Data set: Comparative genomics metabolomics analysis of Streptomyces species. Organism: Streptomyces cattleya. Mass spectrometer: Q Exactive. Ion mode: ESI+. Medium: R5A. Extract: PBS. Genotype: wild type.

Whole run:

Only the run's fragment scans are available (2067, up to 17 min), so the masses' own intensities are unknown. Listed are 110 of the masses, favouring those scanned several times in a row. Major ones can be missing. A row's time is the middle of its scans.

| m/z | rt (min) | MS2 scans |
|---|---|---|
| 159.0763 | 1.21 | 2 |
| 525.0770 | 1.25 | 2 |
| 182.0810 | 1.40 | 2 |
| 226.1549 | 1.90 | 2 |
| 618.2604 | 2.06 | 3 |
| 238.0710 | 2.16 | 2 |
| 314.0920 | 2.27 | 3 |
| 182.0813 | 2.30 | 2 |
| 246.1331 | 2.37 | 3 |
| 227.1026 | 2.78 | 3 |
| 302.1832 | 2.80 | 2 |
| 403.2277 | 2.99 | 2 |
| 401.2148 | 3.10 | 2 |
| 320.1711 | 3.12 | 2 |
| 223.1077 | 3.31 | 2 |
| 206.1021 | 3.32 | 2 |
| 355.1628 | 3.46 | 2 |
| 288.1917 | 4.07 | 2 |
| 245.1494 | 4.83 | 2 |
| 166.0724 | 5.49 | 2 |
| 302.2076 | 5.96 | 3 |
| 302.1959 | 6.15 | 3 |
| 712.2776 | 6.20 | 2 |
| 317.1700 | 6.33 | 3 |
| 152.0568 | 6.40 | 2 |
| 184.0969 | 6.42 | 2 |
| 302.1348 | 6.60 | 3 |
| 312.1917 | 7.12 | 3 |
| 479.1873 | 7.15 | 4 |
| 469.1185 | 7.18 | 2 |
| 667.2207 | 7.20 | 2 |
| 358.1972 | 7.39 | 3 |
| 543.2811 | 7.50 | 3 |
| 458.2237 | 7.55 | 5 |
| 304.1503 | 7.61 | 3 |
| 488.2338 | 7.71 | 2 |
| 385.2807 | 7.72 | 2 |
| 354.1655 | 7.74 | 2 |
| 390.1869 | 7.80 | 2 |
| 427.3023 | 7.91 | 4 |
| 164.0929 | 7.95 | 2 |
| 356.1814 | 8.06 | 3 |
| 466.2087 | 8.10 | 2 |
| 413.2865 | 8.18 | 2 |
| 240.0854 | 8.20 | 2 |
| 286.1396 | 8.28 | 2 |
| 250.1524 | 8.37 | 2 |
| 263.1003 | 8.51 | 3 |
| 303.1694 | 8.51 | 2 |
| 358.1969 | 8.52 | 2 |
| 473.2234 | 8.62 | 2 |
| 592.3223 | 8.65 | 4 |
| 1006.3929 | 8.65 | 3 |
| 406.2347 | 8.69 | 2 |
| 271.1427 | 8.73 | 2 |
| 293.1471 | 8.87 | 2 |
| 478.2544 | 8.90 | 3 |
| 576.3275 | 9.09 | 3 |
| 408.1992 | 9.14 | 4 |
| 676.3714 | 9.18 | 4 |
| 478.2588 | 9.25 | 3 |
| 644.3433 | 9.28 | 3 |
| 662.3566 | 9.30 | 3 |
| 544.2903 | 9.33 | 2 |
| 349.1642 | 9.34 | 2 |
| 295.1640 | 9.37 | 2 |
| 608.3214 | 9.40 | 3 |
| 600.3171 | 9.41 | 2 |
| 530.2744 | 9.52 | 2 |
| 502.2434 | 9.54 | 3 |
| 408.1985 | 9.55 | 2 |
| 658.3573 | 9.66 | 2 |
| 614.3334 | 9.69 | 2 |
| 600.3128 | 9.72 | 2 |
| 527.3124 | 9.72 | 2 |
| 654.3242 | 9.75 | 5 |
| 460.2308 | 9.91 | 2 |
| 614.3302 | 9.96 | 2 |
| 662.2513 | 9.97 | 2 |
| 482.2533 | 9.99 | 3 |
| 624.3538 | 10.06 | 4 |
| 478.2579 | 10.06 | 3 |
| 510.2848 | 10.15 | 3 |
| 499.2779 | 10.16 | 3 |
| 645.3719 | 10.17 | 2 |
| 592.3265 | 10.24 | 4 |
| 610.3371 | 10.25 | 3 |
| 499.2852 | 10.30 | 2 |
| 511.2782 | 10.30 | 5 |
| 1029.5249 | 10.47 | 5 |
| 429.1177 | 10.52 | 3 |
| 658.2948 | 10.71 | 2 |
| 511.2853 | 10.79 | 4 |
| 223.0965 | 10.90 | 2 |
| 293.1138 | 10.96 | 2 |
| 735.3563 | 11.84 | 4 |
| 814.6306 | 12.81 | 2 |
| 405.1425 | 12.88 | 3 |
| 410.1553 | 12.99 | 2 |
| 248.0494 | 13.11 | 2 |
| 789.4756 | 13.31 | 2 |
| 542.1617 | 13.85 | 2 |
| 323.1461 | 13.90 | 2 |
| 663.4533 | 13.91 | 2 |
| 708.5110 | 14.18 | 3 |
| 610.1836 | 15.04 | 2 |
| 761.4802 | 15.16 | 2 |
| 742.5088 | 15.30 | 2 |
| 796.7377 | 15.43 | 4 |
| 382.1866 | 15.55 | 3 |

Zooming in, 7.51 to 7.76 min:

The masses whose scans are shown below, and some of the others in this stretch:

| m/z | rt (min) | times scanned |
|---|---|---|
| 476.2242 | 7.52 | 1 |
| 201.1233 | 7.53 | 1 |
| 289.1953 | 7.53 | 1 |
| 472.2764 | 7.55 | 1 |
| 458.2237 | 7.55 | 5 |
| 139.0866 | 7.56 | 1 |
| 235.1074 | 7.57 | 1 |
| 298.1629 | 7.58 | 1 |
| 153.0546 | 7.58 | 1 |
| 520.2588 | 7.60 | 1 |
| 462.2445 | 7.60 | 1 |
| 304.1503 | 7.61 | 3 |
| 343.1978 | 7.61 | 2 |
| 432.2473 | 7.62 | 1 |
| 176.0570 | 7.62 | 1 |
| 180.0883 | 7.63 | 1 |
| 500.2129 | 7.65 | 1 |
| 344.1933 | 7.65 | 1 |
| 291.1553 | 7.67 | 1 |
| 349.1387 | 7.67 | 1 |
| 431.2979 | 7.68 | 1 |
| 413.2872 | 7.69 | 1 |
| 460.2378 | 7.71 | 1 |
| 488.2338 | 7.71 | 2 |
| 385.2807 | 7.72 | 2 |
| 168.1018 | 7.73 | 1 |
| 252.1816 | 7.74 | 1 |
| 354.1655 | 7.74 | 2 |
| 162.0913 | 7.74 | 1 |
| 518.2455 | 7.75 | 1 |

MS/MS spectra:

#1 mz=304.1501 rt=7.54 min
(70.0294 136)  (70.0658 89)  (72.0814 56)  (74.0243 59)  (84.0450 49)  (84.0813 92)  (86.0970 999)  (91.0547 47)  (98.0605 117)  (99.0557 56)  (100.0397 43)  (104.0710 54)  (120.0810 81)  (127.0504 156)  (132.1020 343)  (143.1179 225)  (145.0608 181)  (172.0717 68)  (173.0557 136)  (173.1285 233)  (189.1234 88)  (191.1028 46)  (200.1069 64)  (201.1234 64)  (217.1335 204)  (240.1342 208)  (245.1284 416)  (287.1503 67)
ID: C12H22N3O6+; most likely C12H21N3O6 as [M+H]+. No structure assigned. (p = 0.97).
Peak formulas, by exact mass: m/z 240.1342 C11H18N3O3+ loss of CH2O2 + H2O; m/z 201.1234 C9H17N2O3+; m/z 191.1028 C7H15N2O4+; m/z 189.1234 C8H17N2O3+; m/z 173.1285 C8H17N2O2+; m/z 173.0557 C6H9N2O4+; m/z 172.0717 C6H10N3O3+; m/z 145.0608 C5H9N2O3+; m/z 143.1179 C7H15N2O+; m/z 132.1020 C6H14NO2+; m/z 127.0504 C5H7N2O2+; m/z 120.0810 C8H10N+; m/z 104.0710 C4H10NO2+; m/z 100.0397 C4H6NO2+; m/z 99.0557 C4H7N2O+; m/z 98.0605 C5H8NO+; m/z 91.0547 C7H7+; m/z 86.0970 C5H12N+; m/z 84.0813 C5H10N+; m/z 84.0450 C4H6NO+; m/z 74.0243 C2H4NO2+; m/z 72.0814 C4H10N+; m/z 70.0658 C4H8N+; m/z 70.0294 C3H4NO+
Candidates for C12H21N3O6 [M+H]+, with the chance of each: Asp-Gly-Leu, CC(C)CC(NC(=O)CNC(=O)C(N)CC(=O)O)C(=O)O 0.14; Asp-Gly-Ile, CCC(C)C(NC(=O)CNC(=O)C(N)CC(=O)O)C(=O)O 0.08; none of these 0.78

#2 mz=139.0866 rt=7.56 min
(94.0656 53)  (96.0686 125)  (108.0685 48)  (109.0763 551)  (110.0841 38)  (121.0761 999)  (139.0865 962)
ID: Composition C7H11N2O+; not identified further. (p = 1.00).
Peak formulas, by exact mass: m/z 139.0865 C7H11N2O+ precursor; m/z 121.0761 C7H9N2+ loss of H2O; m/z 109.0763 C6H9N2+ loss of CH2O; m/z 94.0656 C6H8N+ loss of CH3NO

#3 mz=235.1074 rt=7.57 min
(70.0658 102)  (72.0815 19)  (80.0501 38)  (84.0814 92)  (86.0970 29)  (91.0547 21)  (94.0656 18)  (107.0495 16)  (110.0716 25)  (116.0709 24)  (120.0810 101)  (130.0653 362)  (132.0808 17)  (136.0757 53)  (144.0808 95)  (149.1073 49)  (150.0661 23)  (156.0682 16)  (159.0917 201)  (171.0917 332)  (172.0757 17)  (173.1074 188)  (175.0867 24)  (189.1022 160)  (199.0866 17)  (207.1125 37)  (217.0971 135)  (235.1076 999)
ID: C12H15N2O3+; most likely C12H14N2O3 as [M+H]+. No structure assigned. (p = 0.72).
Peak formulas, by exact mass: m/z 235.1076 C12H15N2O3+ precursor; m/z 217.0971 C12H13N2O2+ loss of H2O; m/z 207.1125 C11H15N2O2+ loss of CO; m/z 199.0866 C12H11N2O+ loss of 2 H2O; m/z 189.1022 C11H13N2O+ loss of CH2O2; m/z 175.0867 C10H11N2O+ loss of C2H4O2; m/z 173.1074 C11H13N2+ loss of CH2O3; m/z 172.0757 C11H10NO+ loss of CH5NO2; m/z 171.0917 C11H11N2+ loss of CH2O2 + H2O; m/z 159.0917 C10H11N2+ loss of C2H4O3; m/z 149.1073 C9H13N2+ loss of C3H2O3; m/z 144.0808 C10H10N+ loss of C2H5NO3; m/z 136.0757 C8H10NO+ loss of C4H5NO2; m/z 132.0808 C9H10N+; m/z 130.0653 C9H8N+; m/z 120.0810 C8H10N+; m/z 116.0709 C5H10NO2+; m/z 107.0495 C7H7O+; m/z 94.0656 C6H8N+; m/z 91.0547 C7H7+; m/z 84.0814 C5H10N+; m/z 80.0501 C5H6N+; m/z 72.0815 C4H10N+; m/z 70.0658 C4H8N+

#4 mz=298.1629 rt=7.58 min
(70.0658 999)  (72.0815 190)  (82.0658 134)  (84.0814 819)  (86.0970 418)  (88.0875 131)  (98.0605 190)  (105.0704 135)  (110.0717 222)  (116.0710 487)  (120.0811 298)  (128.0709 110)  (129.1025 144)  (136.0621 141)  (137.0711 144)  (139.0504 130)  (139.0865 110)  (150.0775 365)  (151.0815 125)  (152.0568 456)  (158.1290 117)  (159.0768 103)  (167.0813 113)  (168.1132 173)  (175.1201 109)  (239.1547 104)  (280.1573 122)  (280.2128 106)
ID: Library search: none. Formula: undetermined. Fragments with one fitting formula: 168.1132 C8H14N3O+, 158.1290 C7H16N3O+, 150.0775 C6H8N5+, 139.0865 C7H11N2O+, 137.0711 C7H9N2O+, 136.0621 C5H6N5+, 129.1025 C6H13N2O+, 128.0709 C6H10NO2+, 120.0811 C8H10N+, 116.0710 C5H10NO2+, 110.0717 C5H8N3+, 105.0704 C8H9+, 98.0605 C5H8NO+, 88.0875 C3H10N3+, 86.0970 C5H12N+, 84.0814 C5H10N+, 82.0658 C5H8N+, 72.0815 C4H10N+, 70.0658 C4H8N+. Possible markers: 120.0811 (phenylalanine immonium), 110.0717 (histidine immonium), 86.0970 (leucine or isoleucine immonium).

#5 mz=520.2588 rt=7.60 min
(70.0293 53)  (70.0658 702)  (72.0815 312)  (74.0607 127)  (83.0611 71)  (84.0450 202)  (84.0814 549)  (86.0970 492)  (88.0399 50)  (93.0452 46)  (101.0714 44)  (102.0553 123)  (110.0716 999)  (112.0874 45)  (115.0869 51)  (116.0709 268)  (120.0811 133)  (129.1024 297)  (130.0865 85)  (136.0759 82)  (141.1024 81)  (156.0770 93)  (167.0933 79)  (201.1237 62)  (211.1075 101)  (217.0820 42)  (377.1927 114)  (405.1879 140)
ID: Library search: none. Formula candidates: C33H34N3O3+ 0.48; C25H38N5O5S+ 0.24; C19H39N5NaO10+ 0.13. Fragments with one fitting formula: 167.0933 C7H11N4O+, 156.0770 C6H10N3O2+, 141.1024 C7H13N2O+, 136.0759 C8H10NO+, 130.0865 C6H12NO2+, 129.1024 C6H13N2O+, 120.0811 C8H10N+, 116.0709 C5H10NO2+, 115.0869 C5H11N2O+, 110.0716 C5H8N3+, 102.0553 C4H8NO2+, 88.0399 C3H6NO2+, 86.0970 C5H12N+, 84.0814 C5H10N+, 84.0450 C4H6NO+, 83.0611 C4H7N2+, 74.0607 C3H8NO+, 72.0815 C4H10N+, 70.0658 C4H8N+, 70.0293 C3H4NO+. Possible markers: 110.0716 (histidine immonium), 86.0970 (leucine or isoleucine immonium), 84.0814 (lysine or pipecolate immonium).

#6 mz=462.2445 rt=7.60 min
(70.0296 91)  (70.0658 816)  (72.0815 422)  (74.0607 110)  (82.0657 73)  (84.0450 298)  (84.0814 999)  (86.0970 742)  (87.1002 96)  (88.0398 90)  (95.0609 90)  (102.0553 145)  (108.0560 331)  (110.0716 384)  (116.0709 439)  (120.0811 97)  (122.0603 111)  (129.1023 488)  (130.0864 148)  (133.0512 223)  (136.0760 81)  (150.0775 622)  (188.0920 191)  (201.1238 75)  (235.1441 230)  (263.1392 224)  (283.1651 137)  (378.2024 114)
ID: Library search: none. Formula: undetermined. Fragments with one fitting formula: 150.0775 C6H8N5+, 136.0760 C8H10NO+, 133.0512 C6H5N4+, 130.0864 C6H12NO2+, 129.1023 C6H13N2O+, 122.0603 C7H8NO+, 120.0811 C8H10N+, 116.0709 C5H10NO2+, 110.0716 C5H8N3+, 108.0560 C5H6N3+, 102.0553 C4H8NO2+, 95.0609 C5H7N2+, 88.0398 C3H6NO2+, 86.0970 C5H12N+, 84.0814 C5H10N+, 84.0450 C4H6NO+, 82.0657 C5H8N+, 74.0607 C3H8NO+, 72.0815 C4H10N+, 70.0658 C4H8N+. Possible markers: 110.0716 (histidine immonium), 86.0970 (leucine or isoleucine immonium), 84.0814 (lysine or pipecolate immonium).

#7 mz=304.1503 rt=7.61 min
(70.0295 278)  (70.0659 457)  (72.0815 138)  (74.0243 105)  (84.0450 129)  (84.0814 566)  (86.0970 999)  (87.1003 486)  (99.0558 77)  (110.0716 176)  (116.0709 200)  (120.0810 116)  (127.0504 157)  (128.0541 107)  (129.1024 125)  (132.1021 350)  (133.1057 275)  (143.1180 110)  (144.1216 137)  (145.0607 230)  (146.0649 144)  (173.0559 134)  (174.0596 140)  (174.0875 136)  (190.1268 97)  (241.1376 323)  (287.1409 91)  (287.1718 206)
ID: C12H22N3O6+; most likely C12H21N3O6 as [M+H]+. No structure assigned. (p = 0.93).
Peak formulas, by exact mass: m/z 174.0875 C6H12N3O3+; m/z 173.0559 C6H9N2O4+; m/z 145.0607 C5H9N2O3+; m/z 143.1180 C7H15N2O+; m/z 132.1021 C6H14NO2+; m/z 129.1024 C6H13N2O+; m/z 127.0504 C5H7N2O2+; m/z 120.0810 C8H10N+; m/z 116.0709 C5H10NO2+; m/z 110.0716 C5H8N3+; m/z 99.0558 C4H7N2O+; m/z 86.0970 C5H12N+; m/z 84.0814 C5H10N+; m/z 84.0450 C4H6NO+; m/z 74.0243 C2H4NO2+; m/z 72.0815 C4H10N+; m/z 70.0659 C4H8N+; m/z 70.0295 C3H4NO+

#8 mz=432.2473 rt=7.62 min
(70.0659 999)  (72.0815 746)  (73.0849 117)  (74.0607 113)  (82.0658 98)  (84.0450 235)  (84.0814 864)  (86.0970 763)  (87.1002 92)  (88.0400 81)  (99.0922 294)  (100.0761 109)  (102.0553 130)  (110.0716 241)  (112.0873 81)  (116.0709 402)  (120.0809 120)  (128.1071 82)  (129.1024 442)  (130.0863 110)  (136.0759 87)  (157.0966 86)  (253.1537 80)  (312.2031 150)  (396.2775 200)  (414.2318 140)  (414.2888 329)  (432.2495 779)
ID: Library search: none. Formula: undetermined. Fragments with one fitting formula: 136.0759 C8H10NO+, 130.0863 C6H12NO2+, 129.1024 C6H13N2O+, 128.1071 C7H14NO+, 120.0809 C8H10N+, 116.0709 C5H10NO2+, 112.0873 C5H10N3+, 110.0716 C5H8N3+, 102.0553 C4H8NO2+, 100.0761 C5H10NO+, 99.0922 C5H11N2+, 88.0400 C3H6NO2+, 86.0970 C5H12N+, 84.0814 C5H10N+, 84.0450 C4H6NO+, 82.0658 C5H8N+, 74.0607 C3H8NO+, 72.0815 C4H10N+. Possible markers: 110.0716 (histidine immonium), 86.0970 (leucine or isoleucine immonium), 84.0814 (lysine or pipecolate immonium).

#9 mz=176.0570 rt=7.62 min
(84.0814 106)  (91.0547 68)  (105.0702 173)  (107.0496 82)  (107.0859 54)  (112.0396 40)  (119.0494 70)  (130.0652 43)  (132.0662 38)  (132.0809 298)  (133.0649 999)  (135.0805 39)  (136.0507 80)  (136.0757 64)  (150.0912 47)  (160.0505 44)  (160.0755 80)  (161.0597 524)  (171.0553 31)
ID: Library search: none. Formula: undetermined. Fragments with one fitting formula: 107.0496 C7H7O+, 84.0814 C5H10N+.

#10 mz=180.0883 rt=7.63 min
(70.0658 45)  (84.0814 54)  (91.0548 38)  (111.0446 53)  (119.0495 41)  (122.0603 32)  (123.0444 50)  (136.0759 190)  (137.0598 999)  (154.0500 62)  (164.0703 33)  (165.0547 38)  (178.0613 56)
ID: Best ion formula, uncertain: C7H10N5O+. A better scan would help confirm this.

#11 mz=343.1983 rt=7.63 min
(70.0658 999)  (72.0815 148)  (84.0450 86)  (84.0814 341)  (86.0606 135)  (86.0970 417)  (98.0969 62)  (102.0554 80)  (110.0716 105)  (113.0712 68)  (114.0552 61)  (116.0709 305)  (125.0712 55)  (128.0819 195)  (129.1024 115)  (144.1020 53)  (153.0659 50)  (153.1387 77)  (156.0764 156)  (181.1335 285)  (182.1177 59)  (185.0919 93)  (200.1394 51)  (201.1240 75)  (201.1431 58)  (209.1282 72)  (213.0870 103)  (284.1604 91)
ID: C15H27N4O5+; most likely C15H26N4O5 as [M+H]+. No structure assigned. (p = 0.90).
Peak formulas, by exact mass: m/z 284.1604 C13H22N3O4+ loss of C2H5NO; m/z 213.0870 C9H13N2O4+; m/z 209.1282 C11H17N2O2+; m/z 201.1240 C9H17N2O3+; m/z 200.1394 C9H18N3O2+; m/z 185.0919 C8H13N2O3+; m/z 182.1177 C10H16NO2+; m/z 181.1335 C10H17N2O+; m/z 156.0764 C6H10N3O2+; m/z 153.1387 C9H17N2+; m/z 153.0659 C7H9N2O2+; m/z 144.1020 C7H14NO2+; m/z 129.1024 C6H13N2O+; m/z 128.0819 C5H10N3O+; m/z 125.0712 C6H9N2O+; m/z 116.0709 C5H10NO2+; m/z 114.0552 C5H8NO2+; m/z 113.0712 C5H9N2O+; m/z 110.0716 C5H8N3+; m/z 102.0554 C4H8NO2+; m/z 98.0969 C6H12N+; m/z 86.0970 C5H12N+; m/z 86.0606 C4H8NO+; m/z 84.0814 C5H10N+; m/z 84.0450 C4H6NO+; m/z 72.0815 C4H10N+; m/z 70.0658 C4H8N+

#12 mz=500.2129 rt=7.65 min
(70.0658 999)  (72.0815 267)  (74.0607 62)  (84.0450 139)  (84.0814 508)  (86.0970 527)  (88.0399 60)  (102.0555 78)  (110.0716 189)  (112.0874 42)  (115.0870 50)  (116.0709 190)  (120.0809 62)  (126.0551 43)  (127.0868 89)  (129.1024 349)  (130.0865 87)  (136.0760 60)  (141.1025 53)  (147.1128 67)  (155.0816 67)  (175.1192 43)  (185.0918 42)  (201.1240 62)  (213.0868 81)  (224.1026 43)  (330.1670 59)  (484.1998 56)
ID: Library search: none. Formula: undetermined. Fragments with one fitting formula: 155.0816 C7H11N2O2+, 147.1128 C6H15N2O2+, 141.1025 C7H13N2O+, 136.0760 C8H10NO+, 130.0865 C6H12NO2+, 129.1024 C6H13N2O+, 127.0868 C6H11N2O+, 120.0809 C8H10N+, 116.0709 C5H10NO2+, 115.0870 C5H11N2O+, 110.0716 C5H8N3+, 102.0555 C4H8NO2+, 88.0399 C3H6NO2+, 86.0970 C5H12N+, 84.0814 C5H10N+, 84.0450 C4H6NO+, 74.0607 C3H8NO+, 72.0815 C4H10N+, 70.0658 C4H8N+. Possible markers: 110.0716 (histidine immonium), 86.0970 (leucine or isoleucine immonium), 84.0814 (lysine or pipecolate immonium).

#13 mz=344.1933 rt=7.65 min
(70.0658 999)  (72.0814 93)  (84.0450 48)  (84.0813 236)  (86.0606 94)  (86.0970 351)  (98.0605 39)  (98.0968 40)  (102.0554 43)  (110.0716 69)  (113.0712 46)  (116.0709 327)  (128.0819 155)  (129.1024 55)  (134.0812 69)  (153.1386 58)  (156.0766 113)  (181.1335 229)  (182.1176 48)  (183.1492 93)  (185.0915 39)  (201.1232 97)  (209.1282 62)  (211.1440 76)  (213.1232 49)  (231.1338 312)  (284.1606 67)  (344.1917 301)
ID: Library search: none. Formula candidates: C14H26N5O5+ 0.18. Fragments with one fitting formula: 156.0766 C6H10N3O2+, 153.1386 C9H17N2+, 134.0812 C5H12NO3+, 129.1024 C6H13N2O+, 128.0819 C5H10N3O+, 116.0709 C5H10NO2+, 110.0716 C5H8N3+, 86.0970 C5H12N+, 86.0606 C4H8NO+, 84.0813 C5H10N+, 72.0814 C4H10N+, 70.0658 C4H8N+. Possible markers: 86.0970 (leucine or isoleucine immonium), 84.0813 (lysine or pipecolate immonium), 70.0658 (proline immonium).

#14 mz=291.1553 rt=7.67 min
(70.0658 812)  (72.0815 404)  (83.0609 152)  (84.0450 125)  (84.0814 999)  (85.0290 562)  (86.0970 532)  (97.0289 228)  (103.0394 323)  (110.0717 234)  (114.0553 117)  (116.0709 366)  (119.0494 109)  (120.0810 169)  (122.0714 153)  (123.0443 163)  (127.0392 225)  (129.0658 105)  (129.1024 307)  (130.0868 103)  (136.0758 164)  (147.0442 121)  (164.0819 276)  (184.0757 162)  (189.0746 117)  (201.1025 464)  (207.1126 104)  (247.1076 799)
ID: Best ion formula, uncertain: C12H23N2O6+. (p = 0.69).
Peak formulas, by exact mass: m/z 207.1126 C11H15N2O2+; m/z 201.1025 C12H13N2O+; m/z 147.0442 C9H7O2+; m/z 136.0758 C8H10NO+; m/z 130.0868 C6H12NO2+; m/z 129.1024 C6H13N2O+; m/z 129.0658 C5H9N2O2+; m/z 127.0392 C6H7O3+; m/z 123.0443 C7H7O2+; m/z 120.0810 C8H10N+; m/z 119.0494 C8H7O+; m/z 116.0709 C5H10NO2+; m/z 114.0553 C5H8NO2+; m/z 103.0394 C4H7O3+; m/z 97.0289 C5H5O2+; m/z 86.0970 C5H12N+; m/z 85.0290 C4H5O2+; m/z 84.0814 C5H10N+; m/z 84.0450 C4H6NO+; m/z 83.0609 C4H7N2+; m/z 72.0815 C4H10N+; m/z 70.0658 C4H8N+

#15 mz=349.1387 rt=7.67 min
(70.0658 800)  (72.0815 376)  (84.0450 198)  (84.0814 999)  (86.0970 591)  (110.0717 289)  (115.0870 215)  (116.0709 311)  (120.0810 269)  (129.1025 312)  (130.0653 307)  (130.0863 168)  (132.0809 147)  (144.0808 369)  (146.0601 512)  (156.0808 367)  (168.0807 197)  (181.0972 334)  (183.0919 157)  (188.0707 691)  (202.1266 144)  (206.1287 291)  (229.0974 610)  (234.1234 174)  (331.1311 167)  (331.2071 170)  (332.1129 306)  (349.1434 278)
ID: Best ion formula, uncertain: C17H21N2O6+. A better scan would help confirm this. (p = 0.64).
Peak formulas, by exact mass: m/z 349.1434 C17H21N2O6+ precursor; m/z 332.1129 C17H18NO6+ loss of NH3; m/z 229.0974 C13H13N2O2+; m/z 188.0707 C11H10NO2+; m/z 183.0919 C12H11N2+; m/z 181.0972 C9H13N2O2+; m/z 168.0807 C12H10N+; m/z 156.0808 C11H10N+; m/z 146.0601 C9H8NO+; m/z 144.0808 C10H10N+; m/z 132.0809 C9H10N+; m/z 130.0863 C6H12NO2+; m/z 130.0653 C9H8N+; m/z 129.1025 C6H13N2O+; m/z 120.0810 C8H10N+; m/z 116.0709 C5H10NO2+; m/z 115.0870 C5H11N2O+; m/z 86.0970 C5H12N+; m/z 84.0814 C5H10N+; m/z 84.0450 C4H6NO+; m/z 72.0815 C4H10N+; m/z 70.0658 C4H8N+

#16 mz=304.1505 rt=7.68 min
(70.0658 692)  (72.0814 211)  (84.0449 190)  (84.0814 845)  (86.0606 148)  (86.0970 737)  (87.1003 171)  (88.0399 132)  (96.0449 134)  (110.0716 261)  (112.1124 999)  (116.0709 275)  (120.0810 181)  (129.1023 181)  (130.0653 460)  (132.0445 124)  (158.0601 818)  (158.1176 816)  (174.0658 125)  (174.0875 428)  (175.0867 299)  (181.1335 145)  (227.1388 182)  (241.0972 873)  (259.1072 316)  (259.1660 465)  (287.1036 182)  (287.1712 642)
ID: C12H22N3O6+; most likely C12H21N3O6 as [M+H]+. No structure assigned. A better scan would help confirm this. (p = 0.91).
Peak formulas, by exact mass: m/z 227.1388 C11H19N2O3+ loss of CH3NO3; m/z 181.1335 C10H17N2O+; m/z 175.0867 C10H11N2O+; m/z 174.0875 C6H12N3O3+; m/z 174.0658 C9H8N3O+; m/z 158.1176 C8H16NO2+; m/z 158.0601 C10H8NO+; m/z 132.0445 C8H6NO+; m/z 130.0653 C9H8N+; m/z 129.1023 C6H13N2O+; m/z 120.0810 C8H10N+; m/z 116.0709 C5H10NO2+; m/z 112.1124 C7H14N+; m/z 110.0716 C5H8N3+; m/z 96.0449 C5H6NO+; m/z 88.0399 C3H6NO2+; m/z 86.0970 C5H12N+; m/z 86.0606 C4H8NO+; m/z 84.0814 C5H10N+; m/z 84.0449 C4H6NO+; m/z 72.0814 C4H10N+; m/z 70.0658 C4H8N+
Candidates for C12H21N3O6 [M+H]+, with the chance of each: Asp-Gly-Leu, CC(C)CC(NC(=O)CNC(=O)C(N)CC(=O)O)C(=O)O 0.13; Asp-Gly-Ile, CCC(C)C(NC(=O)CNC(=O)C(N)CC(=O)O)C(=O)O 0.07; none of these 0.80

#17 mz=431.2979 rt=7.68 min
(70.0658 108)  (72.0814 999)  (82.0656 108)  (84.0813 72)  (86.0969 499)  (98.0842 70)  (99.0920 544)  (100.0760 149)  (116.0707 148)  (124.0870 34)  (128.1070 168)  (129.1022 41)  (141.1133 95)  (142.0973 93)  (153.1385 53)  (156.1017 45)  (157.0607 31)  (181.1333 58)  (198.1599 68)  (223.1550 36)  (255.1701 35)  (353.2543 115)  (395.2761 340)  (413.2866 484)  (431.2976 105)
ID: Best ion formula, uncertain: C19H39N6O5+. This ion alone may not settle the call. (p = 0.85).
Peak formulas, by exact mass: m/z 431.2976 C19H39N6O5+ precursor; m/z 413.2866 C19H37N6O4+ loss of H2O; m/z 395.2761 C19H35N6O3+ loss of 2 H2O; m/z 353.2543 C18H33N4O3+ loss of CH6N2O2; m/z 198.1599 C10H20N3O+; m/z 181.1333 C10H17N2O+; m/z 156.1017 C8H14NO2+; m/z 153.1385 C9H17N2+; m/z 142.0973 C6H12N3O+; m/z 141.1133 C6H13N4+; m/z 129.1022 C6H13N2O+; m/z 128.1070 C7H14NO+; m/z 116.0707 C5H10NO2+; m/z 100.0760 C5H10NO+; m/z 99.0920 C5H11N2+; m/z 86.0969 C5H12N+; m/z 84.0813 C5H10N+; m/z 82.0656 C5H8N+; m/z 72.0814 C4H10N+; m/z 70.0658 C4H8N+

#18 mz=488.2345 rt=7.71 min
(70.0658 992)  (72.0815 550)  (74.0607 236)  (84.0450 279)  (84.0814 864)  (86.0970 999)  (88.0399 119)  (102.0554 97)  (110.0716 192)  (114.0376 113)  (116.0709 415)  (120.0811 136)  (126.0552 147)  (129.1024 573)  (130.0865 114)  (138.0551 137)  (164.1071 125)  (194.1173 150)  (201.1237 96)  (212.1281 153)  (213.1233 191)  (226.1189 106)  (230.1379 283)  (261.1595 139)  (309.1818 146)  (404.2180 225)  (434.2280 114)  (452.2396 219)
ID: C20H34N5O9+; most likely C20H33N5O9 as [M+H]+. No structure assigned. A better scan would help confirm this. (p = 0.72).
Peak formulas, by exact mass: m/z 434.2280 C19H34N2O9+•; m/z 309.1818 C16H25N2O4+; m/z 261.1595 C15H21N2O2+; m/z 226.1189 C10H16N3O3+; m/z 213.1233 C10H17N2O3+; m/z 212.1281 C11H18NO3+; m/z 201.1237 C9H17N2O3+; m/z 194.1173 C11H16NO2+; m/z 164.1071 C10H14NO+; m/z 138.0551 C7H8NO2+; m/z 130.0865 C6H12NO2+; m/z 129.1024 C6H13N2O+; m/z 126.0552 C6H8NO2+; m/z 120.0811 C8H10N+; m/z 116.0709 C5H10NO2+; m/z 110.0716 C5H8N3+; m/z 102.0554 C4H8NO2+; m/z 88.0399 C3H6NO2+; m/z 86.0970 C5H12N+; m/z 84.0814 C5H10N+; m/z 84.0450 C4H6NO+; m/z 74.0607 C3H8NO+; m/z 72.0815 C4H10N+; m/z 70.0658 C4H8N+
Candidates for C20H33N5O9 [M+H]+, with the chance of each: CC(C)CC(NC(=O)CN)C(=O)N1CC(O)CC1C(=O)NCC(=O)NC(CCC(=O)O)C(=O)O 0.29; CCC(C)C(NC(=O)CN)C(=O)N1CC(O)CC1C(=O)NCC(=O)NC(CCC(=O)O)C(=O)O (in silico) 0.03; none of these 0.68

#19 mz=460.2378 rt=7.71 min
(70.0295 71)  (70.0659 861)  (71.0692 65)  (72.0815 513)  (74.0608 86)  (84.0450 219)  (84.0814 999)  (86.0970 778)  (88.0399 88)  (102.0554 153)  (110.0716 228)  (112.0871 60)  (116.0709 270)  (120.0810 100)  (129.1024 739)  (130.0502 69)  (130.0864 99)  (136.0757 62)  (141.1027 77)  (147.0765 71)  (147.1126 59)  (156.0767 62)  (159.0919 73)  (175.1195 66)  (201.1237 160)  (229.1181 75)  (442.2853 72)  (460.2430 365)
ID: C19H34N5O8+; most likely C19H33N5O8 as [M+H]+. No structure assigned. (p = 0.89).
Peak formulas, by exact mass: m/z 460.2430 C19H34N5O8+ precursor; m/z 229.1181 C10H17N2O4+; m/z 201.1237 C9H17N2O3+; m/z 175.1195 C6H15N4O2+; m/z 159.0919 C10H11N2+; m/z 156.0767 C6H10N3O2+; m/z 147.1126 C6H15N2O2+; m/z 147.0765 C5H11N2O3+; m/z 141.1027 C7H13N2O+; m/z 136.0757 C8H10NO+; m/z 130.0864 C6H12NO2+; m/z 130.0502 C5H8NO3+; m/z 129.1024 C6H13N2O+; m/z 120.0810 C8H10N+; m/z 116.0709 C5H10NO2+; m/z 112.0871 C5H10N3+; m/z 110.0716 C5H8N3+; m/z 102.0554 C4H8NO2+; m/z 88.0399 C3H6NO2+; m/z 86.0970 C5H12N+; m/z 84.0814 C5H10N+; m/z 84.0450 C4H6NO+; m/z 74.0608 C3H8NO+; m/z 72.0815 C4H10N+; m/z 70.0659 C4H8N+; m/z 70.0295 C3H4NO+

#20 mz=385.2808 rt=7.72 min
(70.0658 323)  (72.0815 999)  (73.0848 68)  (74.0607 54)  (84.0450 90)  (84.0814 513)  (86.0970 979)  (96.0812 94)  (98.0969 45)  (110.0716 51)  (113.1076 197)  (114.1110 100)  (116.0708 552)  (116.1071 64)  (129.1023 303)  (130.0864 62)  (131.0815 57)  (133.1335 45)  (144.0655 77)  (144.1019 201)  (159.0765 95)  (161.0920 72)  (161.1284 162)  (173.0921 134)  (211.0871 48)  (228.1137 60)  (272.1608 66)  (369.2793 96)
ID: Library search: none. Formula candidates: C19H37N4O4+ 0.50. Fragments with one fitting formula: 173.0921 C7H13N2O3+, 161.1284 C7H17N2O2+, 161.0920 C6H13N2O3+, 159.0765 C6H11N2O3+, 144.1019 C7H14NO2+, 144.0655 C6H10NO3+, 131.0815 C5H11N2O2+, 130.0864 C6H12NO2+, 129.1023 C6H13N2O+, 116.1071 C6H14NO+, 116.0708 C5H10NO2+, 113.1076 C6H13N2+, 110.0716 C5H8N3+, 96.0812 C6H10N+, 86.0970 C5H12N+, 84.0814 C5H10N+, 84.0450 C4H6NO+, 74.0607 C3H8NO+, 72.0815 C4H10N+, 70.0658 C4H8N+. Possible markers: 86.0970 (leucine or isoleucine immonium), 84.0814 (lysine or pipecolate immonium), 70.0658 (proline immonium).

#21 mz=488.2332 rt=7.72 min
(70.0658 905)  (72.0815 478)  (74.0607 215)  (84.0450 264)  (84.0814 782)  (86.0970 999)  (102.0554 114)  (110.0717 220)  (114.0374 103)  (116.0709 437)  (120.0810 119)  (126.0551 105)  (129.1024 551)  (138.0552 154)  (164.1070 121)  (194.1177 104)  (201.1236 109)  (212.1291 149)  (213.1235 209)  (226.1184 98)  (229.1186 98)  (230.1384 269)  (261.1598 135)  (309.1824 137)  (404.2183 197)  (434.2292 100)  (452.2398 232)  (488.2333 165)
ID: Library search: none. Formula: undetermined. Fragments with one fitting formula: 164.1070 C10H14NO+, 138.0552 C7H8NO2+, 129.1024 C6H13N2O+, 126.0551 C6H8NO2+, 120.0810 C8H10N+, 116.0709 C5H10NO2+, 110.0717 C5H8N3+, 102.0554 C4H8NO2+, 86.0970 C5H12N+, 84.0814 C5H10N+, 84.0450 C4H6NO+, 74.0607 C3H8NO+, 72.0815 C4H10N+, 70.0658 C4H8N+. Possible markers: 110.0717 (histidine immonium), 86.0970 (leucine or isoleucine immonium), 84.0814 (lysine or pipecolate immonium).

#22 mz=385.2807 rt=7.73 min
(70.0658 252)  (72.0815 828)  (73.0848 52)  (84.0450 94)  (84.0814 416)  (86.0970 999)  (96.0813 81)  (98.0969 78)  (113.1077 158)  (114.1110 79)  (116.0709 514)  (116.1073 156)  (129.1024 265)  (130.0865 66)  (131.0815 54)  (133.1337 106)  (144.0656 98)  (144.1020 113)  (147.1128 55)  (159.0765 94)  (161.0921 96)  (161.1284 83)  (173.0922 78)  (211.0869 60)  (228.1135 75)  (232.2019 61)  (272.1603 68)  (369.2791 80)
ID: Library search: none. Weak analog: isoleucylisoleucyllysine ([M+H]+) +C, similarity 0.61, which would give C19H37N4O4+. Formula candidates: C19H37N4O4+ 0.52. The first would be C19H36N4O4 as [M+H]+. Assuming C19H37N4O4+: assigned product ions: 272.1603 C12H22N3O4+, 232.2019 C11H26N3O2+, 211.0869 C13H11N2O+, 173.0922 C7H13N2O3+, 161.1284 C7H17N2O2+, 161.0921 C6H13N2O3+, 159.0765 C6H11N2O3+, 147.1128 C6H15N2O2+, 144.1020 C7H14NO2+, 144.0656 C6H10NO3+, 133.1337 C6H17N2O+, 131.0815 C5H11N2O2+, 130.0865 C6H12NO2+, 129.1024 C6H13N2O+, 116.1073 C6H14NO+, 116.0709 C5H10NO2+, 113.1077 C6H13N2+, 98.0969 C6H12N+, 96.0813 C6H10N+, 86.0970 C5H12N+, 84.0814 C5H10N+, 84.0450 C4H6NO+, 72.0815 C4H10N+, 70.0658 C4H8N+.

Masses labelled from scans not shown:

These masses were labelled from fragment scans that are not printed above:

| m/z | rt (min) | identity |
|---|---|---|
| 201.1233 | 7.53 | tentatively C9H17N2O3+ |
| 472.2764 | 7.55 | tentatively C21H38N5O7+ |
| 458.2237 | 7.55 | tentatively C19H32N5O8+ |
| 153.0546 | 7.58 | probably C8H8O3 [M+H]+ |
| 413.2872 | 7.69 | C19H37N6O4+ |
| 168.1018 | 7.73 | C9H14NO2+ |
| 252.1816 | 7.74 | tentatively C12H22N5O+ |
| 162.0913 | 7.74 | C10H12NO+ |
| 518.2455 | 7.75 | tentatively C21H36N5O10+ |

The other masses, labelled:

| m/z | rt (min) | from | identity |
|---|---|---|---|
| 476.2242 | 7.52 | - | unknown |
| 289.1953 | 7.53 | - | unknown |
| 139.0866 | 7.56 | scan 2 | C7H11N2O+ |
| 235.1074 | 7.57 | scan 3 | probably C12H14N2O3 [M+H]+ |
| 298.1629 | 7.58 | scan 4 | unknown |
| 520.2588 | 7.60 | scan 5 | unknown |
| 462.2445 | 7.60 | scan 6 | unknown |
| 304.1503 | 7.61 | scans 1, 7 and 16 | probably C12H21N3O6 [M+H]+ |
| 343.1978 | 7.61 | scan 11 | probably C15H26N4O5 [M+H]+ |
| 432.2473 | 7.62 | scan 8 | unknown |
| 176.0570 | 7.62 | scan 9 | unknown |
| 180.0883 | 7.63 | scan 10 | tentatively C7H10N5O+ |
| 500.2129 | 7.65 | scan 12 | unknown |
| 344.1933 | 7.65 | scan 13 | unknown |
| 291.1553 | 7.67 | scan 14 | tentatively C12H23N2O6+ |
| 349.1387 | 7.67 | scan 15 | tentatively C17H21N2O6+ |
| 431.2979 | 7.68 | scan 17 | tentatively C19H39N6O5+ |
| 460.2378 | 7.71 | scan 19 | probably C19H33N5O8 [M+H]+ |
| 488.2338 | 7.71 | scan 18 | probably C20H33N5O9 [M+H]+ |
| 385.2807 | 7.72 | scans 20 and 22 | unknown |
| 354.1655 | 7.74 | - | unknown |